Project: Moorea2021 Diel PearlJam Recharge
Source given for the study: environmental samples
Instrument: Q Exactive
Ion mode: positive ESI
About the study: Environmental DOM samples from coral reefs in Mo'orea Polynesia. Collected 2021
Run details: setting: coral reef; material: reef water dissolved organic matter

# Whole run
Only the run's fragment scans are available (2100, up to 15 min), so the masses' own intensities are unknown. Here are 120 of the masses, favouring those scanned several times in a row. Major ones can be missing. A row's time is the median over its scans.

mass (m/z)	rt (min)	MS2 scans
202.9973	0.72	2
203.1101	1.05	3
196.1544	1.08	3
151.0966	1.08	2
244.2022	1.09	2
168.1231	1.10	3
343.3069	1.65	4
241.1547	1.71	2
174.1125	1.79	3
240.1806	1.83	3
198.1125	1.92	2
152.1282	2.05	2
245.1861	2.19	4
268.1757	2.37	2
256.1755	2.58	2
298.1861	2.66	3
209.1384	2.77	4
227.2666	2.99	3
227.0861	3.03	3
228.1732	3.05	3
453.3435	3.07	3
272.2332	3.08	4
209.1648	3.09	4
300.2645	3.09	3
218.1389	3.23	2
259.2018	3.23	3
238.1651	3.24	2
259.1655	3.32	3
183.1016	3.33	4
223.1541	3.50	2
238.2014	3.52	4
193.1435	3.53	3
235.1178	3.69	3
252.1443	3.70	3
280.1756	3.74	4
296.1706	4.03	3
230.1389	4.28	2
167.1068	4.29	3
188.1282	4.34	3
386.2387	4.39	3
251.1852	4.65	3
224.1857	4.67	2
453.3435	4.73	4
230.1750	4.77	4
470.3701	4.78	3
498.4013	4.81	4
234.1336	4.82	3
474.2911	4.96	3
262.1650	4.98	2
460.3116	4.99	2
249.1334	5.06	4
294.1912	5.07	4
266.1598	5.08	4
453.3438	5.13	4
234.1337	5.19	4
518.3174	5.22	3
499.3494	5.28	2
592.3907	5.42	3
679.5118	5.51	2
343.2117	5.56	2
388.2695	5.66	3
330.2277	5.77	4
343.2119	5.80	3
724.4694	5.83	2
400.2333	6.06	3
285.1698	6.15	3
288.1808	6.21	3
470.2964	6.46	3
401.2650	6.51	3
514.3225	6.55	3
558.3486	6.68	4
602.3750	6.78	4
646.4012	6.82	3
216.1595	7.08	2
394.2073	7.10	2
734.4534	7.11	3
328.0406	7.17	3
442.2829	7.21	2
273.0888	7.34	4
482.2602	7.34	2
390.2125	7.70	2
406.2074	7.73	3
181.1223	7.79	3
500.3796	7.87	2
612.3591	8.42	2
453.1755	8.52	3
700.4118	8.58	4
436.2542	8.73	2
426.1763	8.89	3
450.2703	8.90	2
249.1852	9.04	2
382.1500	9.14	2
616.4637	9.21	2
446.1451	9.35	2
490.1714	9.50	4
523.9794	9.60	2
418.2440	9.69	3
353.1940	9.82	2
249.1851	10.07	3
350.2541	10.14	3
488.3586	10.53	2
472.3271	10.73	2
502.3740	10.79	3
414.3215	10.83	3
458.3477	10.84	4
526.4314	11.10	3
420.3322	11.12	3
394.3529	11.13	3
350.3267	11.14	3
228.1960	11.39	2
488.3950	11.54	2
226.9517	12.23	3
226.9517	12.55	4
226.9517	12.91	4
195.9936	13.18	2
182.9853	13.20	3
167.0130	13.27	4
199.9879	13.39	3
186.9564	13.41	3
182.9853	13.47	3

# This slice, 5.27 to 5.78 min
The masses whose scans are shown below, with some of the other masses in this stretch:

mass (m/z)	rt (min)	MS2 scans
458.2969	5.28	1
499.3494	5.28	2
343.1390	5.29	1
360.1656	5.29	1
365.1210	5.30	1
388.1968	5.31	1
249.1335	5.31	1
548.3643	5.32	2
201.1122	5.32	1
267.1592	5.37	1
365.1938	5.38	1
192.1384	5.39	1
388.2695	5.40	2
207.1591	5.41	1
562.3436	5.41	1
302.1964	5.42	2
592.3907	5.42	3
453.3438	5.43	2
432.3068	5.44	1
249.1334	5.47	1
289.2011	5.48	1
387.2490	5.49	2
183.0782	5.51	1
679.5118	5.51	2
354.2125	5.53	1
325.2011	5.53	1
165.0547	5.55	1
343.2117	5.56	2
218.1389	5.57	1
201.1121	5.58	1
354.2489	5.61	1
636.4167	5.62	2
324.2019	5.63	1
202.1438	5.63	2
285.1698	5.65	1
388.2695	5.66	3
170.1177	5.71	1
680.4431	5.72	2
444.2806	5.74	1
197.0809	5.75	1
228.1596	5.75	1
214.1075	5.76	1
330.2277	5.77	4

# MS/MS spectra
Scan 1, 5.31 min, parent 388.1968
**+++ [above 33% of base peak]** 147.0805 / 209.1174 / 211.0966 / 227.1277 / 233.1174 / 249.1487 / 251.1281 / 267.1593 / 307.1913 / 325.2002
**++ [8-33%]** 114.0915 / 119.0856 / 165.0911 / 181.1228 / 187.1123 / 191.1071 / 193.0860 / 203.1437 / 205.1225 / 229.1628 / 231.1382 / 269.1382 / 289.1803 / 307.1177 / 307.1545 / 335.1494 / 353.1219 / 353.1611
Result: Composition C18H30NO8+; not identified further.
Fragment ions:
- 119.0856 = C9H11+
- 147.0805 = C10H11O+
- 165.0911 = C10H13O2+
- 181.1228 = C11H17O2+
- 187.1123 = C13H15O+
- 191.1071 = C12H15O2+
- 193.0860 = C11H13O3+
- 203.1437 = C14H19O+
- 205.1225 = C13H17O2+
- 209.1174 = C12H17O3+
- 211.0966 = C11H15O4+
- 227.1277 = C12H19O4+
- 231.1382 = C15H19O2+
- 249.1487 = C15H21O3+
- 251.1281 = C14H19O4+
- 267.1593 = C15H23O4+
- 269.1382 = C14H21O5+
- 307.1177 = C16H19O6+
- 307.1545 = C17H23O5+
- 335.1494 = C18H23O6+ loss of 2 H2O + NH3
- 353.1611 = C18H25O7+ loss of H2O + NH3

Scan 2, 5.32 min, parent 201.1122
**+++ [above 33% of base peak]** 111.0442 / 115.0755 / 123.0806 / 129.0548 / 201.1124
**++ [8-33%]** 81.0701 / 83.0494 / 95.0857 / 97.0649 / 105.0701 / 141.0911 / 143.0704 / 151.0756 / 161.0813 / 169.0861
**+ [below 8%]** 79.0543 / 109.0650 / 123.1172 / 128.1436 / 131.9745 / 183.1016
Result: Composition C10H17O4+; not identified further. May be an in-source fragment.
Fragment ions:
- 81.0701 = C6H9+
- 83.0494 = C5H7O+
- 95.0857 = C7H11+
- 97.0649 = C6H9O+
- 105.0701 = C8H9+
- 109.0650 = C7H9O+ loss of C3H8O3
- 111.0442 = C6H7O2+ loss of C4H10O2
- 115.0755 = C6H11O2+ loss of C4H6O2
- 123.0806 = C8H11O+ loss of C2H6O3
- 129.0548 = C6H9O3+ loss of C4H8O
- 141.0911 = C8H13O2+ loss of C2H4O2
- 143.0704 = C7H11O3+ loss of C3H6O
- 151.0756 = C9H11O2+
- 161.0813 = C7H13O4+ loss of C3H4
- 169.0861 = C9H13O3+ loss of CH4O
- 201.1124 = precursor

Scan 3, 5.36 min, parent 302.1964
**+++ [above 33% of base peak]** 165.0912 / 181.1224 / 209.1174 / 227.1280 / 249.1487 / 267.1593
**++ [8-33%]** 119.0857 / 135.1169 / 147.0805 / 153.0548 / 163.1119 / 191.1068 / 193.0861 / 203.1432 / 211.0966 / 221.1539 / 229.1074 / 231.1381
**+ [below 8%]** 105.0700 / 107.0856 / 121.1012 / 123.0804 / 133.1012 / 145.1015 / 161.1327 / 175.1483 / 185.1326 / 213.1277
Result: C15H28NO5+; most likely C15H24O5 as [M+NH4]+. No structure assigned.
Fragment ions:
- 105.0700 = C8H9+
- 107.0856 = C8H11+
- 119.0857 = C9H11+
- 121.1012 = C9H13+
- 123.0804 = C8H11O+
- 133.1012 = C10H13+
- 135.1169 = C10H15+
- 145.1015 = C11H13+
- 147.0805 = C10H11O+
- 153.0548 = C8H9O3+
- 161.1327 = C12H17+
- 163.1119 = C11H15O+
- 165.0912 = C10H13O2+
- 175.1483 = C13H19+
- 181.1224 = C11H17O2+
- 185.1326 = C14H17+
- 191.1068 = C12H15O2+
- 203.1432 = C14H19O+
- 209.1174 = C12H17O3+
- 213.1277 = C15H17O+
- 221.1539 = C14H21O2+
- 227.1280 = C12H19O4+ loss of C3H9NO
- 229.1074 = C11H17O5+ loss of C4H11N
- 231.1381 = C15H19O2+
- 249.1487 = C15H21O3+ loss of 2 H2O + NH3
- 267.1593 = C15H23O4+ loss of H2O + NH3

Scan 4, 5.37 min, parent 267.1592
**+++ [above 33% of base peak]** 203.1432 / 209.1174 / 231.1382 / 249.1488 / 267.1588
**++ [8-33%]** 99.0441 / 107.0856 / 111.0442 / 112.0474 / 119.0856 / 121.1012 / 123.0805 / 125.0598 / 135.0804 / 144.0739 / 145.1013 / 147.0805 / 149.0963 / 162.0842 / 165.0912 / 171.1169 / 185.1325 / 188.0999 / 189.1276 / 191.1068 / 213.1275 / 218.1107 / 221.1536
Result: Appears at about the same time as scan 3, and together they fit one molecule, C15H24O5, as [M+NH4]+ there and [M+H-H2O]+ here. That would make the ion C15H23O4+.
Fragment ions:
- 99.0441 = C5H7O2+
- 107.0856 = C8H11+
- 111.0442 = C6H7O2+
- 119.0856 = C9H11+
- 121.1012 = C9H13+
- 123.0805 = C8H11O+
- 125.0598 = C7H9O2+
- 135.0804 = C9H11O+
- 145.1013 = C11H13+
- 147.0805 = C10H11O+
- 149.0963 = C10H13O+
- 165.0912 = C10H13O2+
- 171.1169 = C13H15+
- 185.1325 = C14H17+
- 189.1276 = C13H17O+ loss of C2H6O3
- 191.1068 = C12H15O2+ loss of C3H8O2
- 203.1432 = C14H19O+ loss of CH2O2 + H2O
- 209.1174 = C12H17O3+ loss of C3H6O
- 213.1275 = C15H17O+ loss of 3 H2O
- 221.1536 = C14H21O2+ loss of CH2O2
- 231.1382 = C15H19O2+ loss of 2 H2O
- 249.1488 = C15H21O3+ loss of H2O
- 267.1588 = precursor

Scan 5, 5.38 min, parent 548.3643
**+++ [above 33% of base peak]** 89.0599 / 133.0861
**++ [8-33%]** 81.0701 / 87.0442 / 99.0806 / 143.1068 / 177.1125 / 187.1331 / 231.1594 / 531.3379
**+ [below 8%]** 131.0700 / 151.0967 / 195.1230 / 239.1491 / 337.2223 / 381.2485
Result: C24H54NO12+; most likely C24H50O12 as [M+NH4]+. No structure assigned. Likely class: Organooxygen compounds.
Fragment ions:
- 81.0701 = C6H9+
- 87.0442 = C4H7O2+
- 89.0599 = C4H9O2+
- 99.0806 = C6H11O+
- 133.0861 = C6H13O3+
- 143.1068 = C8H15O2+
- 151.0967 = C6H15O4+
- 177.1125 = C8H17O4+
- 187.1331 = C10H19O3+
- 195.1230 = C8H19O5+
- 231.1594 = C12H23O4+
- 239.1491 = C10H23O6+
- 531.3379 = C24H51O12+ loss of NH3

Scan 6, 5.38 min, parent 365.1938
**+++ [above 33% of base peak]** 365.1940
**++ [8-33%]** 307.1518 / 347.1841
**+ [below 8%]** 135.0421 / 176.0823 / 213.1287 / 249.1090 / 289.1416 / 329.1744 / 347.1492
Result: C18H30NaO6+; most likely C18H30O6 as [M+Na]+. No structure assigned.
Fragment ions:
- 249.1090 = C12H18NaO4+
- 289.1416 = C15H22NaO4+ loss of C3H8O2
- 307.1518 = C15H24NaO5+ loss of C3H6O
- 347.1841 = C18H28NaO5+ loss of H2O
- 365.1940 = precursor
Chance of each structure for C18H30O6 [M+Na]+:
- 2,3-Dinor-TXB2 (LMFA03030003), CCCCCC(O)C=CC1OC(O)CC(O)C1CC=CCC(=O)O (6%)
- 2,3-Dinor-6-keto-prostaglandin F1 a, CCCCCC(O)C=CC1C(O)CC(O)C1CC(=O)CCC(=O)O (5%)
- not listed (89%)

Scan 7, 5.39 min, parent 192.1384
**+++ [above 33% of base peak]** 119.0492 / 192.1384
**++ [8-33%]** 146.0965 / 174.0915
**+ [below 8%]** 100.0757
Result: [M+H]+ of C12H17NO: DEET, CCN(CC)C(=O)c1cccc(C)c1. Likely class: Benzene and substituted derivatives.
Fragment ions:
- 100.0757 = C5H10NO+ loss of C7H8
- 119.0492 = C8H7O+ loss of C4H11N
- 146.0965 = C10H12N+ loss of C2H6O
- 192.1384 = precursor
Chance of each structure for C12H17NO [M+H]+:
- DEET, CCN(CC)C(=O)c1cccc(C)c1 (93%)
- not listed (7%)

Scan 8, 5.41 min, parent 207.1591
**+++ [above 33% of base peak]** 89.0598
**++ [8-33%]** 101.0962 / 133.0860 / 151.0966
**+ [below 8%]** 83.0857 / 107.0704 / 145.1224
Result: [M+H]+ of C10H22O4: Triethylene glycol monobutyl ether, CCCCOCCOCCOCCO. Likely class: Organooxygen compounds.
Fragment ions:
- 83.0857 = C6H11+
- 89.0598 = C4H9O2+
- 101.0962 = C6H13O+
- 133.0860 = C6H13O3+ loss of C4H10O
- 151.0966 = C6H15O4+ loss of C4H8
Chance of each structure for C10H22O4 [M+H]+:
- Triethylene glycol monobutyl ether, CCCCOCCOCCOCCO (98%)
- not listed (2%)

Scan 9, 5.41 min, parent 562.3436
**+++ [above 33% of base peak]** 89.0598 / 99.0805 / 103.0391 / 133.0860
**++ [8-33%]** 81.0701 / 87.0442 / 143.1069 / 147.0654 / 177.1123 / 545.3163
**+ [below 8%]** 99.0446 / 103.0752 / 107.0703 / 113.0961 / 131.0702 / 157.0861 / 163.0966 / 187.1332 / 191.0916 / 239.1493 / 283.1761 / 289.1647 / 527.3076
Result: C24H52NO13+; most likely C24H48O13 as [M+NH4]+. No structure assigned.
Fragment ions:
- 81.0701 = C6H9+
- 87.0442 = C4H7O2+
- 89.0598 = C4H9O2+
- 99.0805 = C6H11O+
- 103.0391 = C4H7O3+
- 107.0703 = C4H11O3+
- 131.0702 = C6H11O3+
- 133.0860 = C6H13O3+
- 143.1069 = C8H15O2+
- 147.0654 = C6H11O4+
- 163.0966 = C7H15O4+
- 177.1123 = C8H17O4+
- 187.1332 = C10H19O3+
- 239.1493 = C10H23O6+
- 283.1761 = C12H27O7+
- 527.3076 = C24H47O12+ loss of H2O + NH3
- 545.3163 = C24H49O13+ loss of NH3

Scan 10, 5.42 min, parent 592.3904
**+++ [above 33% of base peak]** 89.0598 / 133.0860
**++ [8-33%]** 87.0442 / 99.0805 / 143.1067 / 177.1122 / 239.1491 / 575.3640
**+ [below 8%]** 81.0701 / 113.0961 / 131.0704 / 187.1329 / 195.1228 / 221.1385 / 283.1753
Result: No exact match. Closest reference: dodecaethylene glycol, OCCOCCOCCOCCOCCOCCOCCOCCOCCOCCOCCOCCO ([M+NH4]+ 564.3590), shifted by +28.0313 (+C2H4). That gives C26H54O13 ([M+NH4]+). The scaffold is a hypothesis.
Fragment ions:
- 87.0442 = C4H7O2+
- 89.0598 = C4H9O2+
- 131.0704 = C6H11O3+
- 133.0860 = C6H13O3+
- 177.1122 = C8H17O4+
- 221.1385 = C10H21O5+
- 575.3640 = C26H55O13+ loss of NH3

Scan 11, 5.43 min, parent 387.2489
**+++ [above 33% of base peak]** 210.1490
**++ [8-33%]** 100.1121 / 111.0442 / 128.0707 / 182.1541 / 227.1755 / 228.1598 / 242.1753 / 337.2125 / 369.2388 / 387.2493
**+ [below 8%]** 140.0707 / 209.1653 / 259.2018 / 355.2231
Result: Composition C19H35N2O6+; not identified further.
Fragment ions:
- 100.1121 = C6H14N+
- 111.0442 = C6H7O2+
- 128.0707 = C6H10NO2+
- 140.0707 = C7H10NO2+
- 182.1541 = C11H20NO+
- 210.1490 = C12H20NO2+
- 227.1755 = C12H23N2O2+
- 228.1598 = C12H22NO3+
- 242.1753 = C13H24NO3+
- 259.2018 = C13H27N2O3+
- 337.2125 = C18H29N2O4+
- 355.2231 = C18H31N2O5+ loss of CH4O
- 369.2388 = C19H33N2O5+ loss of H2O
- 387.2493 = precursor

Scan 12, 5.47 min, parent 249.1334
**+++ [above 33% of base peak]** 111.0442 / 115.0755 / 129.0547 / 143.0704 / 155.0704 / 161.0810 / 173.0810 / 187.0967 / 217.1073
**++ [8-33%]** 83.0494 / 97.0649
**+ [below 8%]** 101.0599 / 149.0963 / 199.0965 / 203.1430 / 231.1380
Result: C11H21O6+; most likely C11H20O6 as [M+H]+. No structure assigned.
Fragment ions:
- 83.0494 = C5H7O+
- 97.0649 = C6H9O+
- 101.0599 = C5H9O2+
- 111.0442 = C6H7O2+
- 115.0755 = C6H11O2+
- 129.0547 = C6H9O3+
- 143.0704 = C7H11O3+
- 149.0963 = C10H13O+
- 155.0704 = C8H11O3+
- 161.0810 = C7H13O4+ loss of C4H8O2
- 173.0810 = C8H13O4+ loss of C3H8O2
- 187.0967 = C9H15O4+ loss of C2H6O2
- 199.0965 = C10H15O4+
- 217.1073 = C10H17O5+ loss of CH4O
Chance of each structure for C11H20O6 [M+H]+:
- 6-O-[2-(2-hydroxyethoxy)ethyl] 1-O-methyl hexanedioate, COC(=O)CCCCC(=O)OCCOCCO (in silico) (13%)
- O=C(O)CCCCCC(=O)OCCOCCO (in silico) (4%)
- not listed (83%)

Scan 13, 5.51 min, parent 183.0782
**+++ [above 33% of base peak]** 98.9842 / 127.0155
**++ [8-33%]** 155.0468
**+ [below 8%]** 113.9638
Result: [M+H]+ of C6H15O4P: Triethyl phosphate, CCOP(=O)(OCC)OCC. Likely class: Organic phosphoric acids and derivatives.
Fragment ions:
- 98.9842 = H4O4P+ loss of C6H12
- 127.0155 = C2H8O4P+ loss of C4H8
- 155.0468 = C4H12O4P+ loss of C2H4
Chance of each structure for C6H15O4P [M+H]+:
- Triethyl phosphate, CCOP(=O)(OCC)OCC (98%)
- not listed (2%)

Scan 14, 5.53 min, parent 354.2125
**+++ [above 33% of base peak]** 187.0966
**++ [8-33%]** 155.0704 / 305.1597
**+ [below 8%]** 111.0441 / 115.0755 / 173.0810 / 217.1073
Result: C15H32NO8+; most likely C15H28O8 as [M+NH4]+. No structure assigned.
Fragment ions:
- 111.0441 = C6H7O2+
- 155.0704 = C8H11O3+
- 173.0810 = C8H13O4+
- 187.0966 = C9H15O4+
- 305.1597 = C14H25O7+
Chance of each structure for C15H28O8 [M+NH4]+:
- COC(=O)CCCCC(=O)OCCOCCOCCOCCO (in silico) (7%)
- O=C(O)CCCCCC(=O)OCCOCCOCCOCCO (in silico) (4%)
- not listed (89%)

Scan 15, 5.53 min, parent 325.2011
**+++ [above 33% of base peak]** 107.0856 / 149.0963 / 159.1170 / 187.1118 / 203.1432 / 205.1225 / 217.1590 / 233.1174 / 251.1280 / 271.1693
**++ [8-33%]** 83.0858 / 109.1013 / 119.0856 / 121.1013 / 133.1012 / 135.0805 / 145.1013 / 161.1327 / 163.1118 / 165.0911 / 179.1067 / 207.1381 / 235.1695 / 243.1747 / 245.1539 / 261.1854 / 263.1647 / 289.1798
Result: Composition C18H29O5+; not identified further.
Fragment ions:
- 83.0858 = C6H11+
- 107.0856 = C8H11+
- 109.1013 = C8H13+
- 119.0856 = C9H11+
- 121.1013 = C9H13+
- 133.1012 = C10H13+
- 135.0805 = C9H11O+
- 145.1013 = C11H13+
- 149.0963 = C10H13O+
- 159.1170 = C12H15+
- 161.1327 = C12H17+
- 163.1118 = C11H15O+
- 165.0911 = C10H13O2+
- 179.1067 = C11H15O2+
- 203.1432 = C14H19O+
- 205.1225 = C13H17O2+
- 207.1381 = C13H19O2+
- 217.1590 = C15H21O+
- 235.1695 = C15H23O2+ loss of C3H6O3
- 243.1747 = C17H23O+
- 245.1539 = C16H21O2+
- 251.1280 = C14H19O4+ loss of C4H10O
- 261.1854 = C17H25O2+ loss of CH2O2 + H2O
- 263.1647 = C16H23O3+ loss of C2H6O2
- 271.1693 = C18H23O2+ loss of 3 H2O
- 289.1798 = C18H25O3+ loss of 2 H2O

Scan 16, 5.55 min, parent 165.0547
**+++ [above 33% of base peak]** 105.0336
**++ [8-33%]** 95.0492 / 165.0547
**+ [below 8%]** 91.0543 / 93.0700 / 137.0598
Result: Composition C9H9O3+; not identified further.
Fragment ions:
- 91.0543 = C7H7+ loss of C2H2O3
- 93.0700 = C7H9+ loss of C2O3
- 95.0492 = C6H7O+ loss of C3H2O2
- 105.0336 = C7H5O+ loss of C2H4O2
- 137.0598 = C8H9O2+ loss of CO
- 165.0547 = precursor

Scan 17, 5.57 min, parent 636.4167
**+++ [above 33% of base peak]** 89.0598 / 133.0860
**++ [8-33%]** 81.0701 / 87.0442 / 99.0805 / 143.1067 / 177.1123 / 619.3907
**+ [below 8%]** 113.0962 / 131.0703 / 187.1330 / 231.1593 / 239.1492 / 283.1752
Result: C28H62NO14+; most likely C28H58O14 as [M+NH4]+. No structure assigned.
Fragment ions:
- 81.0701 = C6H9+
- 87.0442 = C4H7O2+
- 89.0598 = C4H9O2+
- 99.0805 = C6H11O+
- 131.0703 = C6H11O3+
- 133.0860 = C6H13O3+
- 143.1067 = C8H15O2+
- 177.1123 = C8H17O4+
- 187.1330 = C10H19O3+
- 283.1752 = C12H27O7+
- 619.3907 = C28H59O14+ loss of NH3

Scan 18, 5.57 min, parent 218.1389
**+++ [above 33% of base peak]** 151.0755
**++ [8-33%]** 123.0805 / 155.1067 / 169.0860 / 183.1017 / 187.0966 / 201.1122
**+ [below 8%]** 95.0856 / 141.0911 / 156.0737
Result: Composition C10H20NO4+; not identified further.
Fragment ions:
- 95.0856 = C7H11+
- 123.0805 = C8H11O+
- 151.0755 = C9H11O2+
- 155.1067 = C9H15O2+ loss of CH5NO2
- 169.0860 = C9H13O3+
- 183.1017 = C10H15O3+ loss of H2O + NH3
- 187.0966 = C9H15O4+ loss of CH5N
- 201.1122 = C10H17O4+ loss of NH3

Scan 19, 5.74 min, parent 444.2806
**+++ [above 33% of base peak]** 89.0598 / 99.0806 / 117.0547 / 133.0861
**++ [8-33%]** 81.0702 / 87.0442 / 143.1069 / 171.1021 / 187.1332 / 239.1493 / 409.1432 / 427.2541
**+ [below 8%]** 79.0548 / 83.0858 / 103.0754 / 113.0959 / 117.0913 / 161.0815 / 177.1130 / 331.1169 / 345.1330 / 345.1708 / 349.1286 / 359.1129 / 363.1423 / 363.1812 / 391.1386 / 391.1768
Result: C19H42NO10+; most likely C19H38O10 as [M+NH4]+. No structure assigned.
Fragment ions:
- 79.0548 = C6H7+
- 81.0702 = C6H9+
- 83.0858 = C6H11+
- 87.0442 = C4H7O2+
- 89.0598 = C4H9O2+
- 99.0806 = C6H11O+
- 103.0754 = C5H11O2+
- 113.0959 = C7H13O+
- 117.0547 = C5H9O3+
- 117.0913 = C6H13O2+
- 133.0861 = C6H13O3+
- 143.1069 = C8H15O2+
- 161.0815 = C7H13O4+
- 171.1021 = C9H15O3+
- 177.1130 = C8H17O4+
- 187.1332 = C10H19O3+
- 239.1493 = C10H23O6+
- 427.2541 = C19H39O10+ loss of NH3

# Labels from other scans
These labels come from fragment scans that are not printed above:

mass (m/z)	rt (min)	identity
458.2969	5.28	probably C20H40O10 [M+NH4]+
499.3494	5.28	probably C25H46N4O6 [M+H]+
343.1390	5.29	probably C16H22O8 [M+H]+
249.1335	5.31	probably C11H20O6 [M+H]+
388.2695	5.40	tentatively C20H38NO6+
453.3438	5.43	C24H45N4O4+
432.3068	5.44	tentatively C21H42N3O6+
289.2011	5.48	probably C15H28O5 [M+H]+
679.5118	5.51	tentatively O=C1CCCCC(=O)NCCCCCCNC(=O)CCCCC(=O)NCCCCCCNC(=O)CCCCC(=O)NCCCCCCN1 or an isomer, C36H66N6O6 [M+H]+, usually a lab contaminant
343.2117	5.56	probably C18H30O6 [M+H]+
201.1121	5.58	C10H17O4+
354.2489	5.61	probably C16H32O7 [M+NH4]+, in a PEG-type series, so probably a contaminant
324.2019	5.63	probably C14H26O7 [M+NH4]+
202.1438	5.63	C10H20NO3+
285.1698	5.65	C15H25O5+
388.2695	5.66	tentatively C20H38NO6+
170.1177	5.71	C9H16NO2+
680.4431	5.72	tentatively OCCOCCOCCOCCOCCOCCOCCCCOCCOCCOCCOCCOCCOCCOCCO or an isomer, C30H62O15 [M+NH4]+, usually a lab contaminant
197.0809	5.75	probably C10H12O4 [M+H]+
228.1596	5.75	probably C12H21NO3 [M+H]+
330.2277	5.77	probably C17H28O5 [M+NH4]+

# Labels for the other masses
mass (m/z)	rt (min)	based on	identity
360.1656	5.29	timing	probably [M+NH4]+ of the molecule that gives 343.1390 (C16H22O8)
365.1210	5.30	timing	probably [M+Na]+ of the molecule that gives 343.1390 (C16H22O8)
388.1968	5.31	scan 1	C18H30NO8+
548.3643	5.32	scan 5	probably C24H50O12 [M+NH4]+, in a PEG-type series, so probably a contaminant
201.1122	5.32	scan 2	C10H17O4+
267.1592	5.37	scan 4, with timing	probably [M+H-H2O]+ of the molecule that gives 302.1964 (C15H24O5)
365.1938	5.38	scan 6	probably C18H30O6 [M+Na]+
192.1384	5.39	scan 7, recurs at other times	DEET, C12H17NO [M+H]+ (perhaps background, or a peak's tail)
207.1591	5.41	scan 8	Triethylene glycol monobutyl ether, C10H22O4 [M+H]+, usually a lab contaminant
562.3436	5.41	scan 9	probably C24H48O13 [M+NH4]+, in a PEG-type series, so probably a contaminant
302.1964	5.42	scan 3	probably C15H24O5 [M+NH4]+
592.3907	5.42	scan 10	probably C26H54O13 [M+NH4]+, in a PEG-type series, so probably a contaminant
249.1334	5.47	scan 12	probably C11H20O6 [M+H]+
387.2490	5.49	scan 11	C19H35N2O6+
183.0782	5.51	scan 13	Triethyl phosphate, C6H15O4P [M+H]+, usually a lab contaminant
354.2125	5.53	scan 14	probably C15H28O8 [M+NH4]+
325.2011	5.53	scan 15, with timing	probably [M+H-H2O]+ of the molecule that gives 343.2117 (C18H30O6)
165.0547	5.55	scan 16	C9H9O3+
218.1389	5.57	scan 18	C10H20NO4+
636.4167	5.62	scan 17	probably C28H58O14 [M+NH4]+, in a PEG-type series, so probably a contaminant
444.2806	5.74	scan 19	probably C19H38O10 [M+NH4]+
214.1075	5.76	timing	probably [M+NH4]+ of the molecule that gives 197.0809 (C10H12O4)

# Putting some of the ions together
- At 5.29 min, 3 masses probably come from one molecule, C16H22O8: 343.1390 [M+H]+, 365.1210 [M+Na]+ and 360.1656 [M+NH4]+.
- At 5.42 min, 2 masses probably come from one molecule, C15H24O5: 302.1964 [M+NH4]+ and 267.1592 [M+H-H2O]+.
- At 5.56 min, 2 masses probably come from one molecule, C18H30O6: 343.2117 [M+H]+ and 325.2011 [M+H-H2O]+.
- At 5.75 min, 2 masses probably come from one molecule, C10H12O4: 197.0809 [M+H]+ and 214.1075 [M+NH4]+.